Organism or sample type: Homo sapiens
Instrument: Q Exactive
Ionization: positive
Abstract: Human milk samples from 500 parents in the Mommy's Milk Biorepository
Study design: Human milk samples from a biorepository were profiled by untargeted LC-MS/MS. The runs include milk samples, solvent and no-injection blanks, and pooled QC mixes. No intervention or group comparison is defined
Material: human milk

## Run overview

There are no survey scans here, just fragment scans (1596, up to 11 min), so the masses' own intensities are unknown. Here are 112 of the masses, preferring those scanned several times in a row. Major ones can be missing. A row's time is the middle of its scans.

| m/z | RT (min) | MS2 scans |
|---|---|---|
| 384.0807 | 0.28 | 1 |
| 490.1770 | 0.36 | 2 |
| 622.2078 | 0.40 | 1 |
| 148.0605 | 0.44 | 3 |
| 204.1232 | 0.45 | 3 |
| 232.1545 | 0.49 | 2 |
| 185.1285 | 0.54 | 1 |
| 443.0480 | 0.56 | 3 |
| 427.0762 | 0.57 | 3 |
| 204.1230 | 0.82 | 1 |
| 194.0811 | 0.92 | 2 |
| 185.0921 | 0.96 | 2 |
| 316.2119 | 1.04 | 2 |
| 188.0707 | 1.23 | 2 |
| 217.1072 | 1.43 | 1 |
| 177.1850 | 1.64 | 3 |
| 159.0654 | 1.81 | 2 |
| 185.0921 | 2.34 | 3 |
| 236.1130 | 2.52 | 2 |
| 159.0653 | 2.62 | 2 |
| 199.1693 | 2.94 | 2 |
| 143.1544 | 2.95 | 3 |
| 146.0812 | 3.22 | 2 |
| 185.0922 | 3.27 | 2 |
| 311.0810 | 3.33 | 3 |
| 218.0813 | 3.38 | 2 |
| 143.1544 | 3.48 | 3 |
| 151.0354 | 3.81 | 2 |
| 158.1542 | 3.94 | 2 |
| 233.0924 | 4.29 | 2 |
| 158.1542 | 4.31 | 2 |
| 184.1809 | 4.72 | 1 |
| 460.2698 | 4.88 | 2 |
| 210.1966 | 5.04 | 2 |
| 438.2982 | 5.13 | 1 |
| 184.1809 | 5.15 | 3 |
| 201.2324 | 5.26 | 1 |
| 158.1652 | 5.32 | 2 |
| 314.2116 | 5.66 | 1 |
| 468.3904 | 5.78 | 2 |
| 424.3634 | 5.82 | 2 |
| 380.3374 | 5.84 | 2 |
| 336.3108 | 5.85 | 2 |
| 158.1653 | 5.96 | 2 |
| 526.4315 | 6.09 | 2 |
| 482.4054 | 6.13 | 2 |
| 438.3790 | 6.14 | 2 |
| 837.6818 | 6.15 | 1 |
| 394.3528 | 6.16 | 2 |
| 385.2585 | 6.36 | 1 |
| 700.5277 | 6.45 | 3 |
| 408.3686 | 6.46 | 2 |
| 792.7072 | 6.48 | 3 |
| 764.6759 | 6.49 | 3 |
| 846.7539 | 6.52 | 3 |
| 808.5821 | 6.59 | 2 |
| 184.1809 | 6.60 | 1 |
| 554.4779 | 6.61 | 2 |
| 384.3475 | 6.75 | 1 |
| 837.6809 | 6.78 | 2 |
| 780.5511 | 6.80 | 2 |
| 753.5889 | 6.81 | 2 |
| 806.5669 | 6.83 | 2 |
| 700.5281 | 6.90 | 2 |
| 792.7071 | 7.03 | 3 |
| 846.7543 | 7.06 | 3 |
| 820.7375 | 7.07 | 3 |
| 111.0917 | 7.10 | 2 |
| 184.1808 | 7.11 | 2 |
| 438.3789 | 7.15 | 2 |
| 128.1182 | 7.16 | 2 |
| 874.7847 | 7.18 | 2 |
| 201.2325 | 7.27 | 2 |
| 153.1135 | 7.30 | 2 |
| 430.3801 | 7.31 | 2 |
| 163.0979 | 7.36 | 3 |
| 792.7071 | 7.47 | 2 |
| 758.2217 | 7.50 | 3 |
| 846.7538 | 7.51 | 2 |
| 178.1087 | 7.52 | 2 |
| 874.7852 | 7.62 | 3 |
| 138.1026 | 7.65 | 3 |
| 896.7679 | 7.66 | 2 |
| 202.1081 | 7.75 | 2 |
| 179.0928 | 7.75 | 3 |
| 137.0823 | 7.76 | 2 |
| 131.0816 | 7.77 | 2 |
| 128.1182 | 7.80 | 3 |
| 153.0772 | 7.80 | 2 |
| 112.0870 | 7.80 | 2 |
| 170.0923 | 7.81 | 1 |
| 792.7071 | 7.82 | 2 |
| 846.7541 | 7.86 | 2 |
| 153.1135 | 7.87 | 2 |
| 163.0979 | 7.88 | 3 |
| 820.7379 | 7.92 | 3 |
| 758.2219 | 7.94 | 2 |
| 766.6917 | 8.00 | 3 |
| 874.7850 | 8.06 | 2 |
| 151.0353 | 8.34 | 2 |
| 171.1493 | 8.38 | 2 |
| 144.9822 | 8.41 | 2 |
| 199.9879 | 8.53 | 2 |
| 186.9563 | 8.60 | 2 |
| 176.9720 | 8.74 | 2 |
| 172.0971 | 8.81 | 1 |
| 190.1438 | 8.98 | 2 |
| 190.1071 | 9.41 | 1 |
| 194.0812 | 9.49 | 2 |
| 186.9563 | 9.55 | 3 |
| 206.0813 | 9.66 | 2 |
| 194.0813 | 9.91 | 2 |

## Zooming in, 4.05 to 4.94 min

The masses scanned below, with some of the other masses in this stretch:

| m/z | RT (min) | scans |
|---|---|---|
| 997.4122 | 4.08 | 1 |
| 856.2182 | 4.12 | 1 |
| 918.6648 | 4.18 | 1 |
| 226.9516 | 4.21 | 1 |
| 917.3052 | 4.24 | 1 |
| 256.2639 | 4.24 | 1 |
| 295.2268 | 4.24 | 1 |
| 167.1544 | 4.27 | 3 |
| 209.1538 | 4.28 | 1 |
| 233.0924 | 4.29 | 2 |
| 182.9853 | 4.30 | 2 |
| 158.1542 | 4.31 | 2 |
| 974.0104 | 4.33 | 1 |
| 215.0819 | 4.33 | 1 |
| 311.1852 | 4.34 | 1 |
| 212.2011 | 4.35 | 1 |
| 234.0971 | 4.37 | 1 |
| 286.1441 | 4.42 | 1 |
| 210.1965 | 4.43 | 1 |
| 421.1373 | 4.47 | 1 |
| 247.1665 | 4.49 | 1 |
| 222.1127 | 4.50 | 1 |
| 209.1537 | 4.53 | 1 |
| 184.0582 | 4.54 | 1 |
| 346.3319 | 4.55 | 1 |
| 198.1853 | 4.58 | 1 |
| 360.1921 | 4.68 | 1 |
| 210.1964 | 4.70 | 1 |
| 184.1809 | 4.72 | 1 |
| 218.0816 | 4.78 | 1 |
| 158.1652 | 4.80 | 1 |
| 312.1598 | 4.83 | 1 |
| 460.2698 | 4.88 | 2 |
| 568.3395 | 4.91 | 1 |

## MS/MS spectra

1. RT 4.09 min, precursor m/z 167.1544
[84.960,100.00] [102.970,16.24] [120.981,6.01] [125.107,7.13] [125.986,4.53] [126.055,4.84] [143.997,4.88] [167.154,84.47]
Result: Ion formula probably C10H19N2+. This ion alone may not settle the call. Some main peaks are unassigned, so the spectrum may be mixed.

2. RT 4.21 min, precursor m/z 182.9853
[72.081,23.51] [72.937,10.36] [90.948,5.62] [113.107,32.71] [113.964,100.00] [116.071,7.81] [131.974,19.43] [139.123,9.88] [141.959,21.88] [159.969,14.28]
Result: Reads as inorganic or metal-containing ion. Estimated probability 0.80.

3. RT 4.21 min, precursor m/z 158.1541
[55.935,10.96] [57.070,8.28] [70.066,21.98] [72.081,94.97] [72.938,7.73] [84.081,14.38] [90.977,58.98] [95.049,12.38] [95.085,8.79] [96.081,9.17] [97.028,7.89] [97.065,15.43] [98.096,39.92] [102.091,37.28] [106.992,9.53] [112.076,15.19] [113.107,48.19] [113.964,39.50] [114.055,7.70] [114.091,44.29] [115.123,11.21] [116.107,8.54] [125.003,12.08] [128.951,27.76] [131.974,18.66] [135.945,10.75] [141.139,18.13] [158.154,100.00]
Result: C9H20NO+; most likely C9H19NO as [M+H]+. No structure assigned.

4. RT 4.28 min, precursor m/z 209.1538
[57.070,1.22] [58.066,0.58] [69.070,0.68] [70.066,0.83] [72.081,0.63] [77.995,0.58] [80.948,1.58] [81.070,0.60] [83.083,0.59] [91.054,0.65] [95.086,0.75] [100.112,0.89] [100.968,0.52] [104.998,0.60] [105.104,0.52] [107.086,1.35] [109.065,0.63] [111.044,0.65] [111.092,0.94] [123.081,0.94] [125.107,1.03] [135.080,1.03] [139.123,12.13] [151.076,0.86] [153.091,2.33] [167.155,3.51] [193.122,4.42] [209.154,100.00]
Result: Ion formula probably C13H21O2+.

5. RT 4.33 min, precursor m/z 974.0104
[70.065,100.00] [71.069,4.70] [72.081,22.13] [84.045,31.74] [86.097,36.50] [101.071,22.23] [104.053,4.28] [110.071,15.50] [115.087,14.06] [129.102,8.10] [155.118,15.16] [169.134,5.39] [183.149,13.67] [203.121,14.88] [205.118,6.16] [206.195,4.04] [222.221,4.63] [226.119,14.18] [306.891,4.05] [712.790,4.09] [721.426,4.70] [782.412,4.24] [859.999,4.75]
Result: By mass alone: 169.134 C9H17N2O+, 155.118 C8H15N2O+, 129.102 C6H13N2O+, 115.087 C5H11N2O+, 110.071 C5H8N3+, 101.071 C4H9N2O+, 86.097 C5H12N+, 84.045 C4H6NO+, 72.081 C4H10N+, 70.065 C4H8N+. Possible markers: 110.071 (histidine immonium), 86.097 (leucine or isoleucine immonium), 84.045 (glutamate or glutamine fragment). No confident formula. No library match.

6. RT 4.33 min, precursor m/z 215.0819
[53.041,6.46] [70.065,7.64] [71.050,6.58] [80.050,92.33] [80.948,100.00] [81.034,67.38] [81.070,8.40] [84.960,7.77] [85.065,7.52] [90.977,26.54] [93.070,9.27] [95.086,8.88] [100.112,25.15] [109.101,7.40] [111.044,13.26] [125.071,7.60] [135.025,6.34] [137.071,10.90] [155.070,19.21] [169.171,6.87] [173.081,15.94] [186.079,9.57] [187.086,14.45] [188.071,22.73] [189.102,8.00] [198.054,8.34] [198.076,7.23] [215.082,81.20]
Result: Ion formula probably C12H11N2O2+. A better scan would help confirm this. Estimated probability 0.88.
Peak assignments:
  m/z 215.082 C12H11N2O2+ precursor
  m/z 188.071 C11H10NO2+ (HCN lost)
  m/z 187.086 C11H11N2O+ (CO lost)
  m/z 111.044 C6H7O2+ (C6H4N2 lost)
  m/z 81.034 C5H5O+ (C7H6N2O lost)
  m/z 80.050 C5H6N+ (C7H5NO2 lost)
  m/z 71.050 C4H7O+ (C8H4N2O lost)

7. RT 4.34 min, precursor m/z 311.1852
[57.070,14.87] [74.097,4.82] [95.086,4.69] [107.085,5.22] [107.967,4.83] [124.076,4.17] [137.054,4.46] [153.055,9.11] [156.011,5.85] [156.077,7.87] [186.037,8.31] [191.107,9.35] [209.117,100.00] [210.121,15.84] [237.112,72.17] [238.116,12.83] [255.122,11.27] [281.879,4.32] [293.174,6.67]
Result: C17H27O5+; most likely C17H26O5 as [M+H]+. No structure assigned. Estimated probability 0.80.
Peak assignments:
  m/z 293.174 C17H25O4+ (H2O lost)
  m/z 255.122 C13H19O5+ (C4H8 lost)
  m/z 237.112 C13H17O4+ (C4H10O lost)
  m/z 209.117 C12H17O3+ (C5H10O2 lost)
  m/z 191.107 C12H15O2+ (C5H12O3 lost)
  m/z 153.055 C8H9O3+ (C9H18O2 lost)
  m/z 107.085 C8H11+
  m/z 95.086 C7H11+
  m/z 57.070 C4H9+

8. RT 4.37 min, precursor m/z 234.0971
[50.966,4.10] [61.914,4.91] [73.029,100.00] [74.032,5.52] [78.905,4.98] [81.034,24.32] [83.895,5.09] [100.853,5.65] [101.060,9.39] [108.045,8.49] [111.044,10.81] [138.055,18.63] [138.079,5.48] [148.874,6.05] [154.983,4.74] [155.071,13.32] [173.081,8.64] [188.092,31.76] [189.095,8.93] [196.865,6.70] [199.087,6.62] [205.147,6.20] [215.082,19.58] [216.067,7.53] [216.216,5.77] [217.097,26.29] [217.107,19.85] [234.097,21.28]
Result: Ion formula C9H16NO6+; adduct and structure open. Estimated probability 0.97.
Structure candidates for C9H15NO6 [M+H]+, most likely first:
  2-[bis(2-formyloxyethyl)amino]ethyl formate, O=COCCN(CCOC=O)CCOC=O (0.16)
  2-[(1-carboxy-2-methylpropyl)amino]butanedioic acid, CC(C)C(NC(CC(=O)O)C(=O)O)C(=O)O (0.04)
  2-[[(1S)-1-carboxyethyl]amino]hexanedioic acid, CC(NC(CCCC(=O)O)C(=O)O)C(=O)O (0.03)
  something else (0.77)
Peak assignments:
  m/z 234.097 C9H16NO6+ precursor
  m/z 188.092 C8H14NO4+ (CH2O2 lost)
  m/z 173.081 C8H13O4+ (CH3NO2 lost)
  m/z 155.071 C8H11O3+ (CH5NO3 lost)
  m/z 138.055 C7H8NO2+
  m/z 111.044 C6H7O2+ (C3H9NO4 lost)
  m/z 108.045 C6H6NO+
  m/z 101.060 C5H9O2+ (C4H7NO4 lost)
  m/z 81.034 C5H5O+ (C4H11NO5 lost)
  m/z 73.029 C3H5O2+ (C6H11NO4 lost)

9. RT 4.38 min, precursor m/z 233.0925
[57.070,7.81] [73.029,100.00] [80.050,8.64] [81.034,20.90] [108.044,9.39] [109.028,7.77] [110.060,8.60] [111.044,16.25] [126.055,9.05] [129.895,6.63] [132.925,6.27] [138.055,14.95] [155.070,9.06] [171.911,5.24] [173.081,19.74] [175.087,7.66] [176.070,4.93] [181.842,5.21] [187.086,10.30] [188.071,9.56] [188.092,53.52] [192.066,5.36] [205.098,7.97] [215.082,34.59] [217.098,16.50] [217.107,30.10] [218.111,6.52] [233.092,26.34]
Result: Ion formula C12H13N2O3+; adduct and structure open. Estimated probability 0.94.
Peak assignments:
  m/z 233.092 C12H13N2O3+ precursor
  m/z 215.082 C12H11N2O2+ (H2O lost)
  m/z 205.098 C11H13N2O2+ (CO lost)
  m/z 192.066 C10H10NO3+ (C2H3N lost)
  m/z 188.071 C11H10NO2+ (CH3NO lost)
  m/z 187.086 C11H11N2O+ (CH2O2 lost)
  m/z 176.070 C10H10NO2+ (C2H3NO lost)
  m/z 175.087 C10H11N2O+ (C2H2O2 lost)
  m/z 155.070 C8H11O3+ (C4H2N2 lost)
  m/z 138.055 C7H8NO2+ (C5H5NO lost)
  m/z 126.055 C6H8NO2+ (C6H5NO lost)
  m/z 111.044 C6H7O2+ (C6H6N2O lost)
  m/z 110.060 C6H8NO+ (C6H5NO2 lost)
  m/z 109.028 C6H5O2+ (C6H8N2O lost)
  m/z 108.044 C6H6NO+ (C6H7NO2 lost)
  m/z 81.034 C5H5O+ (C7H8N2O2 lost)
  m/z 80.050 C5H6N+ (C7H7NO3 lost)
  m/z 73.029 C3H5O2+ (C9H8N2O lost)
  m/z 57.070 C4H9+ (C8H4N2O3 lost)

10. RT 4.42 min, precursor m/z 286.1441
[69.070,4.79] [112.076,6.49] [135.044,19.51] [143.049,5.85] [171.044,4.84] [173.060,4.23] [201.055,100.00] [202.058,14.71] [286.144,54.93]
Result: Level 2: Piperine | C17H19NO3 | [M+H]+ | O=C(C=CC=Cc1ccc2c(c1)OCO2)N1CCCCC1 Regioisomers cannot be ruled out by MS2.
Peak assignments:
  m/z 286.144 C17H20NO3+ precursor
  m/z 201.055 C12H9O3+ (piece *C(=O)C=CC=Cc1ccc2c(c1)OCO2)
  m/z 173.060 C11H9O2+ (piece *C=CC=Cc1ccc2c(c1)OCO2)
  m/z 171.044 C11H7O2+ (C6H13NO lost)
  m/z 143.049 C10H7O+ (C7H13NO2 lost)
  m/z 135.044 C8H7O2+ (C9H13NO lost)
  m/z 112.076 C6H10NO+ (piece *C(=O)N1CCCCC1)
  m/z 69.070 C5H9+

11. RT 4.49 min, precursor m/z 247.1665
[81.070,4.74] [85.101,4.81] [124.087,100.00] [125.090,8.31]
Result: Ion formula C12H19N6+; adduct and structure open. Estimated probability 0.92.
Peak assignments:
  m/z 124.087 C6H10N3+ (C6H9N3 lost)
  m/z 85.101 C6H13+ (C6H6N6 lost)
  m/z 81.070 C6H9+ (C6H10N6 lost)

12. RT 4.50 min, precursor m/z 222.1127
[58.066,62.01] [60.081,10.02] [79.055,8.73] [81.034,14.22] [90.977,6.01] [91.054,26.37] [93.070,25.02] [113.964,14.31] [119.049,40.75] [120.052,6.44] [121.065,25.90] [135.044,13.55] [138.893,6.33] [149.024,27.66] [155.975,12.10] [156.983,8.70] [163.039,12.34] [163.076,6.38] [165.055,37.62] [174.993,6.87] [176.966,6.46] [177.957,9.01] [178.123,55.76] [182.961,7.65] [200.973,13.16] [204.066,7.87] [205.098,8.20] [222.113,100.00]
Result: Ion formula C12H16NO3+; adduct and structure open. Estimated probability 0.99.
Peak assignments:
  m/z 222.113 C12H16NO3+ precursor
  m/z 178.123 C11H16NO+ (CO2 lost)
  m/z 165.055 C9H9O3+ (C3H7N lost)
  m/z 163.076 C10H11O2+ (C2H5NO lost)
  m/z 163.039 C9H7O3+ (C3H9N lost)
  m/z 149.024 C8H5O3+ (C4H11N lost)
  m/z 135.044 C8H7O2+ (C4H9NO lost)
  m/z 121.065 C8H9O+ (C4H7NO2 lost)
  m/z 119.049 C8H7O+ (C4H9NO2 lost)
  m/z 93.070 C7H9+ (C5H7NO3 lost)
  m/z 91.054 C7H7+ (C5H9NO3 lost)
  m/z 81.034 C5H5O+ (C7H11NO2 lost)
  m/z 79.055 C6H7+ (C6H9NO3 lost)
  m/z 60.081 C3H10N+ (C9H6O3 lost)
  m/z 58.066 C3H8N+ (C9H8O3 lost)

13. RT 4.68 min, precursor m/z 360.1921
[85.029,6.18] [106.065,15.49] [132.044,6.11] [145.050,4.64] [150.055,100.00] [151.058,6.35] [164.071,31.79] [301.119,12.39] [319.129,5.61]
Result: C19H26N3O4+; most likely C19H22N2O4 as [M+NH4]+. No structure assigned. Estimated probability 0.98. Likely class: Benzene and substituted derivatives.
Structure candidates for C19H22N2O4 [M+NH4]+, most likely first:
  COC(=O)Nc1ccc(Cc2ccc(NC(=O)OC(C)C)cc2)cc1 (in silico) (0.21)
  CCCOC(=O)Nc1ccc(Cc2ccc(NC(=O)OC)cc2)cc1 (0.05)
  something else (0.74)
Peak assignments:
  m/z 301.119 C16H17N2O4+ (C3H9N lost)
  m/z 164.071 C9H10NO2+ (C10H16N2O2 lost)
  m/z 150.055 C8H8NO2+
  m/z 145.050 C6H9O4+
  m/z 132.044 C8H6NO+
  m/z 106.065 C7H8N+
  m/z 85.029 C4H5O2+

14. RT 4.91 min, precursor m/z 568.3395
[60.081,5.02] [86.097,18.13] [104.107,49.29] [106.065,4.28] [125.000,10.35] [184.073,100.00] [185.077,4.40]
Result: Lipid: LPC 22:6 (C30H50NO7P, [M+H]+).
Peak assignments:
  m/z 184.073 C5H15NO4P+
  m/z 125.000 C2H6O4P+
  m/z 106.065 C7H8N+
  m/z 104.107 C5H14NO+
  m/z 86.097 C5H12N+
  m/z 60.081 C3H10N+

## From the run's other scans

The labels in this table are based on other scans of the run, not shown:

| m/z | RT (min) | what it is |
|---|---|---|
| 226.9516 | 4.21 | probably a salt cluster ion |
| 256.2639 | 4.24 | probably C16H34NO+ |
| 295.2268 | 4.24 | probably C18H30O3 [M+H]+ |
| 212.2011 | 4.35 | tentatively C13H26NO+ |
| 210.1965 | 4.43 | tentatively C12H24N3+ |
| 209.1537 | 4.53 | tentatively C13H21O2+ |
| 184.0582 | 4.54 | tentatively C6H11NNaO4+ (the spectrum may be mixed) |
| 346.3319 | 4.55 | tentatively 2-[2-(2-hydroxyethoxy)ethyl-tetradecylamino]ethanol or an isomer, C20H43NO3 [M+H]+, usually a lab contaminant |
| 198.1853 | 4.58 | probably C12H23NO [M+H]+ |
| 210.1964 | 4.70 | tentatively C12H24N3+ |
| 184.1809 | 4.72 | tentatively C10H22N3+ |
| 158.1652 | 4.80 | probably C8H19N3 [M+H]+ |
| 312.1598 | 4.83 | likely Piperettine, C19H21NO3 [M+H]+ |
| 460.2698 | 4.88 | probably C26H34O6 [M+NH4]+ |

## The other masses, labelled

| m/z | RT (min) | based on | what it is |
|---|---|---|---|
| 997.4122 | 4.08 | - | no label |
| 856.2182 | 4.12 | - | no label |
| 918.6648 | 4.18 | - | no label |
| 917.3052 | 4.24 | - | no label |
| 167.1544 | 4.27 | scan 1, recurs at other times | tentatively C10H19N2+ (the spectrum may be mixed) (perhaps background, or a peak's tail) |
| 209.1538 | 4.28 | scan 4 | tentatively C13H21O2+ |
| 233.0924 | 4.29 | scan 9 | C12H13N2O3+ |
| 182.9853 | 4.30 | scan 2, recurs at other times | probably an inorganic or metal-containing ion (perhaps background, or a peak's tail) |
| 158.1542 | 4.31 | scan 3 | probably C9H19NO [M+H]+ |
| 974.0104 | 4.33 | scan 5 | no label |
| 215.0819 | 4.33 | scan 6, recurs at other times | tentatively C12H11N2O2+ (perhaps background, or a peak's tail) |
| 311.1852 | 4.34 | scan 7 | probably C17H26O5 [M+H]+ |
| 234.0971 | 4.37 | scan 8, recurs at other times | C9H16NO6+ (perhaps background, or a peak's tail) |
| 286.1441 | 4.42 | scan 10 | putatively Piperine, C17H19NO3 [M+H]+ |
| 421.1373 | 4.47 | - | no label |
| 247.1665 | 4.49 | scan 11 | C12H19N6+ |
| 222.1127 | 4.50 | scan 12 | C12H16NO3+ |
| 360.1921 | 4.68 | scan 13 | probably C19H22N2O4 [M+NH4]+ |
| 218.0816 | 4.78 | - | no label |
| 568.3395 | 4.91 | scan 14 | LPC 22:6, C30H50NO7P [M+H]+ |